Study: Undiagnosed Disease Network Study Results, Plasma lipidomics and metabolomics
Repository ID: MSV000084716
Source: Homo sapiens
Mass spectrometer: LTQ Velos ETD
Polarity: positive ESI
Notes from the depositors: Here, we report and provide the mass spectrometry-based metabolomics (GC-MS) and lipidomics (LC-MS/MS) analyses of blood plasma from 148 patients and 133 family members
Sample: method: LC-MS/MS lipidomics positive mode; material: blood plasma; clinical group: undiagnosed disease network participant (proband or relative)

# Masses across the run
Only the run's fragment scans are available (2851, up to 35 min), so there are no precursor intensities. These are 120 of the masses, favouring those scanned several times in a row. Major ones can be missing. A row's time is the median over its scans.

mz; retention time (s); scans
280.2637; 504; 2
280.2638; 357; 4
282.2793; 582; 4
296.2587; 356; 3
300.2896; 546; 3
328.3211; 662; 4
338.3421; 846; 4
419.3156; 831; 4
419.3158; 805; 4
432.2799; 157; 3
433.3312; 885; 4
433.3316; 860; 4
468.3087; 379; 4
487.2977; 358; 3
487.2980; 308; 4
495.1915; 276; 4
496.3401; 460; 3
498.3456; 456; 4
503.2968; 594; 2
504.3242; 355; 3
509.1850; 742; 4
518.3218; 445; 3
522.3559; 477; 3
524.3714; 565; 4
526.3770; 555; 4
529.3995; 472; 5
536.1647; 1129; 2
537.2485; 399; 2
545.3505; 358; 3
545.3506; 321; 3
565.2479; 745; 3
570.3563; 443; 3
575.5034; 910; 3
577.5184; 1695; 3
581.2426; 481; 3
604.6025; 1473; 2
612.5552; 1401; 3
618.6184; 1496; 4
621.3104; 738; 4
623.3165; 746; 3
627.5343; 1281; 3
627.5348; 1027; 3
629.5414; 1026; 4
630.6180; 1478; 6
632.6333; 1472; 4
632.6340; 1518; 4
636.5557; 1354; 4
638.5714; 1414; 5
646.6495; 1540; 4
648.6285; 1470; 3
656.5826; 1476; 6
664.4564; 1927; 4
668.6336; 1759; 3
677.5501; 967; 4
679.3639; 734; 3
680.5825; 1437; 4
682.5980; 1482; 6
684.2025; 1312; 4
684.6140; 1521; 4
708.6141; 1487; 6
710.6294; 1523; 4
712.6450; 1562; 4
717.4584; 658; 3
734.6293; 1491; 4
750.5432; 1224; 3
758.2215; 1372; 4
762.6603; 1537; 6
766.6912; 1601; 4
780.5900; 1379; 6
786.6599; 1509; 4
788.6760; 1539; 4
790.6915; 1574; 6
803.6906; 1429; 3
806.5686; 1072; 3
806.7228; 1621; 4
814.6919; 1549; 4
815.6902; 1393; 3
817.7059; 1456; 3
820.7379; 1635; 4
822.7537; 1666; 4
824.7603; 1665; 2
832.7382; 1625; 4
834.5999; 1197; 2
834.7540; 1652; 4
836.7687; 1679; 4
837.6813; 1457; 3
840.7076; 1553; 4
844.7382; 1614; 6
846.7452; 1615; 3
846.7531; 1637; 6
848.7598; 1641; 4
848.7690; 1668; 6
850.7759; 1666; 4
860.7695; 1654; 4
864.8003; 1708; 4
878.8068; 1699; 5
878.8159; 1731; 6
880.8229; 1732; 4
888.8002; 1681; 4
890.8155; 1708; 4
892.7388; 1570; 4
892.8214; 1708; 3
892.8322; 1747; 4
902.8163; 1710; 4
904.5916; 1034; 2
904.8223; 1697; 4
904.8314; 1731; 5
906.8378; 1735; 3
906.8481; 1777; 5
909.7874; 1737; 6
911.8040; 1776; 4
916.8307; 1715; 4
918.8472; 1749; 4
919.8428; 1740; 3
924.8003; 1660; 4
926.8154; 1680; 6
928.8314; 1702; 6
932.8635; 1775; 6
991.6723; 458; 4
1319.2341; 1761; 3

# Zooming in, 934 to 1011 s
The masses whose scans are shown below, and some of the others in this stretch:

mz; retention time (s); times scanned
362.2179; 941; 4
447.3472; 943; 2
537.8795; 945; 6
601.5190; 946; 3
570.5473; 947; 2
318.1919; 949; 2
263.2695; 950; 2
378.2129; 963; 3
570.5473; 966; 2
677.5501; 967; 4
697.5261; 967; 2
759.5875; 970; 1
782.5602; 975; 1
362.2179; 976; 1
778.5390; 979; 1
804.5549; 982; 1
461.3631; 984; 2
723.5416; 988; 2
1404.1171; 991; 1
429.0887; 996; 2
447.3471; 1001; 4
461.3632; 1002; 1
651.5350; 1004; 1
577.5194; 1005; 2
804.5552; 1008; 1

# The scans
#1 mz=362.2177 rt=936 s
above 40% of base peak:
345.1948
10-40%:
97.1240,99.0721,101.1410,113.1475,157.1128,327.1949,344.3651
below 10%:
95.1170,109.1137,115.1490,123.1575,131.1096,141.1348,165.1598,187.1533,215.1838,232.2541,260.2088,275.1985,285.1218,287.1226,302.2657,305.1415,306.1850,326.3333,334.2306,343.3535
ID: Ion formula probably C17H32NO7+. A better scan would help confirm this.

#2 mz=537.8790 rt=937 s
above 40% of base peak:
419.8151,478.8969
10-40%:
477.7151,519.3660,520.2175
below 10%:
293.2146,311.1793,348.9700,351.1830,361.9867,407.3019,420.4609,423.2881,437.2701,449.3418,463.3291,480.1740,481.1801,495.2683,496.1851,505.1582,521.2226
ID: Reads as inorganic or metal-containing ion. Confidence 0.80.

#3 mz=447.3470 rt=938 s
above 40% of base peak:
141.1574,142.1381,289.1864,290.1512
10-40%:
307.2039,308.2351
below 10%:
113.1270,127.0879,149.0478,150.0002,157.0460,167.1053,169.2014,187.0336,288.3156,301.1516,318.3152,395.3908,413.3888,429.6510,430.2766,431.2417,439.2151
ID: Ion C28H47O4+, likely [M+H]+ of C28H46O4; structure open. Much of the strong signal is not assigned to this ion.

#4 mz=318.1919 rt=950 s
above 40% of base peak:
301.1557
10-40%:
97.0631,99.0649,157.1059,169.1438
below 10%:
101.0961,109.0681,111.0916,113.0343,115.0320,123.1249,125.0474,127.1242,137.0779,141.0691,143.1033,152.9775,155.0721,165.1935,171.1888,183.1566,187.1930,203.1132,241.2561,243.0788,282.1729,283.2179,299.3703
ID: Composition C15H28NO6+; not identified further. A better scan would help confirm this. Much of the strong signal is not assigned to this ion.

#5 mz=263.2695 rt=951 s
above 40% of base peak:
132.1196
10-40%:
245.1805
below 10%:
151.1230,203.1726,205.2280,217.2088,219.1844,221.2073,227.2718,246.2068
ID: Ion formula probably C14H35N2O2+. A better scan would help confirm this. Much of the strong signal is not assigned to this ion.

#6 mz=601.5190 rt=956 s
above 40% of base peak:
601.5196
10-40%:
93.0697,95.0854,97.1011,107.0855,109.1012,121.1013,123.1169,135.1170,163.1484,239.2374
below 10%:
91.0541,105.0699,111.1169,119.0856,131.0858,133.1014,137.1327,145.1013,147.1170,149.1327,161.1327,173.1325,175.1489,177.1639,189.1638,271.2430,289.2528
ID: Ion C39H69O4+, likely [M+H-H2O]+ of C39H70O5; structure open. Confidence 0.96.
Peak formulas, by exact mass: 91.0541 C7H7+; 93.0697 C7H9+; 95.0854 C7H11+; 97.1011 C7H13+; 105.0699 C8H9+; 107.0855 C8H11+; 109.1012 C8H13+; 111.1169 C8H15+; 119.0856 C9H11+; 121.1013 C9H13+; 123.1169 C9H15+; 131.0858 C10H11+; 133.1014 C10H13+; 135.1170 C10H15+; 137.1327 C10H17+; 145.1013 C11H13+; 147.1170 C11H15+; 149.1327 C11H17+; 161.1327 C12H17+; 163.1484 C12H19+; 173.1325 C13H17+; 175.1489 C13H19+; 177.1639 C13H21+; 189.1638 C14H21+; 239.2374 C16H31O+; 271.2430 C20H31+; 289.2528 C20H33O+; 601.5196 C39H69O4+ precursor

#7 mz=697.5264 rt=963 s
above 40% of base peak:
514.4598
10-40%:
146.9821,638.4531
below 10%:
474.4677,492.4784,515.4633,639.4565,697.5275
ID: [M+Na]+ of SM 32:1;O2, C37H75N2O6P. Confidence 0.97.
Peak formulas, by exact mass: 146.9821 C2H5NaO4P+; 514.4598 C32H61NNaO2+; 638.4531 C34H66NNaO6P+; 697.5275 C37H75N2NaO6P+ precursor

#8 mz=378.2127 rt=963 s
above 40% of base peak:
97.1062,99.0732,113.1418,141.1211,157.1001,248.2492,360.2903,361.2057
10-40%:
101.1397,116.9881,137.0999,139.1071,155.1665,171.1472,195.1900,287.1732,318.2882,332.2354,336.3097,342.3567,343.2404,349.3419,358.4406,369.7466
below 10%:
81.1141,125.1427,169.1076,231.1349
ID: Ion formula probably C17H32NO8+. A better scan would help confirm this. Much of the strong signal is not assigned to this ion.

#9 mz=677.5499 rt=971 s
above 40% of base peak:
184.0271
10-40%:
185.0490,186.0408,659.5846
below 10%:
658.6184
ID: Ion formula probably C37H76N2O6P+. What was isolated is the M+2 isotope of that ion.

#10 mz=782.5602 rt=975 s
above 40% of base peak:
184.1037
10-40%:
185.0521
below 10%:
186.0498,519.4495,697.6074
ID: Ion formula probably C44H79NO8P+. What was isolated is the M+2 isotope of that ion.

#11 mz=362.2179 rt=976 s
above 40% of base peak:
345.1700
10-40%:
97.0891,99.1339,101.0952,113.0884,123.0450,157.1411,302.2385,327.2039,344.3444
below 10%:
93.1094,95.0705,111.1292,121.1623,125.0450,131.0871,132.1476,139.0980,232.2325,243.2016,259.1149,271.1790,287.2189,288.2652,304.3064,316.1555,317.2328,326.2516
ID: Ion formula probably C17H32NO7+. A better scan would help confirm this.

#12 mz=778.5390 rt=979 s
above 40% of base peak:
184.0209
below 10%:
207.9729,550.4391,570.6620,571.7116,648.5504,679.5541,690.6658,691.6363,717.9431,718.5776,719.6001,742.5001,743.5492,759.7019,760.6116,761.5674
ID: Ion formula probably C44H77NO8P+. A better scan would help confirm this.

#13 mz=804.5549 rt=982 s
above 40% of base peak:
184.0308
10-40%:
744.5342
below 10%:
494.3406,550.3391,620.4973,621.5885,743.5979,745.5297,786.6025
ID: Likely the lipid PC 38:7 (C46H78NO8P, [M+H]+). A better scan would help confirm this. Confidence 0.82.
Peak formulas, by exact mass: 744.5342 C44H75NO6P+

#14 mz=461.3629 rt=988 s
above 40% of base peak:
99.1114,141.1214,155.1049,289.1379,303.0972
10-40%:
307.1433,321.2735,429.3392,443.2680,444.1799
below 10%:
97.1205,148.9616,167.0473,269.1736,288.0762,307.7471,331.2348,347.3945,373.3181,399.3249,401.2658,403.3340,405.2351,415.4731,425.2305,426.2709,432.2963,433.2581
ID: Composition C29H49O4+; not identified further. A better scan would help confirm this. Much of the strong signal is not assigned to this ion.

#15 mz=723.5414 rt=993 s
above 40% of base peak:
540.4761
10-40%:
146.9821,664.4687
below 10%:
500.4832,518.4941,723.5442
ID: Tentatively the lipid SM 34:2;O2 (C39H77N2O6P, [M+Na]+). Confidence 0.54.
Peak formulas, by exact mass: 146.9821 C2H5NaO4P+; 664.4687 C36H68NNaO6P+; 723.5442 C39H77N2NaO6P+ precursor

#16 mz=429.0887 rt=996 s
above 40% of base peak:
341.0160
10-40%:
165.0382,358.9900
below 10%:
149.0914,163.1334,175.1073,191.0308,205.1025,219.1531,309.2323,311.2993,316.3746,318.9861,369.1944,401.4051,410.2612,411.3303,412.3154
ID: Reads as siloxane background ion. A better scan would help confirm this. Confidence 0.91.

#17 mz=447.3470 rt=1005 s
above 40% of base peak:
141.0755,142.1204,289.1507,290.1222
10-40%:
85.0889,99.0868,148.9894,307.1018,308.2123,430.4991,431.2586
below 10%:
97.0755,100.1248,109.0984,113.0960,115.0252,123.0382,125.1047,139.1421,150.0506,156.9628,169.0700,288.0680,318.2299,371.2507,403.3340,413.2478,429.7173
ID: Ion formula probably C28H47O4+. A better scan would help confirm this. Much of the strong signal is not assigned to this ion.

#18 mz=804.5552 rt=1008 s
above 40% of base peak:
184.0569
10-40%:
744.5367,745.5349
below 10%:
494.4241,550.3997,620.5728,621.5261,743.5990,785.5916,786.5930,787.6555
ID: Ion formula probably C46H79NO8P+. A better scan would help confirm this.

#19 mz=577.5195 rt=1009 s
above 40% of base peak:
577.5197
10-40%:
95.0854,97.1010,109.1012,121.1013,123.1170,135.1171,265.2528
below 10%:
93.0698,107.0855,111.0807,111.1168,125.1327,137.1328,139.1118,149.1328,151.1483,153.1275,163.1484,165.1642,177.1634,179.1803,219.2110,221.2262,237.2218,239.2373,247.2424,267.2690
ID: Composition C37H69O4+; not identified further. Confidence 1.00. Class: Glycerolipids.
Peak formulas, by exact mass: 93.0698 C7H9+; 95.0854 C7H11+; 97.1010 C7H13+; 107.0855 C8H11+; 109.1012 C8H13+; 111.1168 C8H15+; 121.1013 C9H13+; 123.1170 C9H15+; 125.1327 C9H17+; 135.1171 C10H15+; 137.1328 C10H17+; 149.1328 C11H17+; 151.1483 C11H19+; 153.1275 C10H17O+; 163.1484 C12H19+; 165.1642 C12H21+; 219.2110 C16H27+; 221.2262 C16H29+; 237.2218 C16H29O+; 239.2373 C16H31O+; 247.2424 C18H31+; 265.2528 C18H33O+; 267.2690 C18H35O+; 577.5197 C37H69O4+ precursor

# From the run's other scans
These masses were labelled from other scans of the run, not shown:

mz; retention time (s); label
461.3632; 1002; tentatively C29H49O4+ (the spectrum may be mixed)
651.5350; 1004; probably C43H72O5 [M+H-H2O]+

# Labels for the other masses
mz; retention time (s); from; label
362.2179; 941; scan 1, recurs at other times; tentatively C17H32NO7+ (perhaps background, or a peak's tail)
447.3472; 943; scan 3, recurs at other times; probably C28H46O4 [M+H]+ (the spectrum may be mixed) (perhaps background, or a peak's tail)
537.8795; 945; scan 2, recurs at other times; probably an inorganic or metal-containing ion (perhaps background, or a peak's tail)
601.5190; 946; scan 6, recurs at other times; probably C39H70O5 [M+H-H2O]+ (perhaps background, or a peak's tail)
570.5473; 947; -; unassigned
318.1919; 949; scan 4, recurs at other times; probably C15H28NO6+ (the spectrum may be mixed) (perhaps background, or a peak's tail)
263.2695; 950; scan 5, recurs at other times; tentatively C14H35N2O2+ (the spectrum may be mixed) (perhaps background, or a peak's tail)
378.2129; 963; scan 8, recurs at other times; tentatively C17H32NO8+ (the spectrum may be mixed) (perhaps background, or a peak's tail)
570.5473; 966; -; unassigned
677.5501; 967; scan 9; perhaps an isotope peak of C37H76N2O6P+
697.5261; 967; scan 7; SM 32:1;O2, C37H75N2O6P [M+Na]+
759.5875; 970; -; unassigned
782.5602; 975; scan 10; perhaps an isotope peak of C44H79NO8P+
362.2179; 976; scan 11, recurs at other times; tentatively C17H32NO7+ (perhaps background, or a peak's tail)
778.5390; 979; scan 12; tentatively C44H77NO8P+
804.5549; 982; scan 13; likely PC 38:7, C46H78NO8P [M+H]+
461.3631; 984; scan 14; probably C29H49O4+ (the spectrum may be mixed)
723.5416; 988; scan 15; tentatively SM 34:2;O2, C39H77N2O6P [M+Na]+
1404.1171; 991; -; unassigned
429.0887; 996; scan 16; probably a siloxane background ion
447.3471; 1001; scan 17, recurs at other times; tentatively C28H47O4+ (the spectrum may be mixed) (perhaps background, or a peak's tail)
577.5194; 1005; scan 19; C37H69O4+
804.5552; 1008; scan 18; tentatively C46H79NO8P+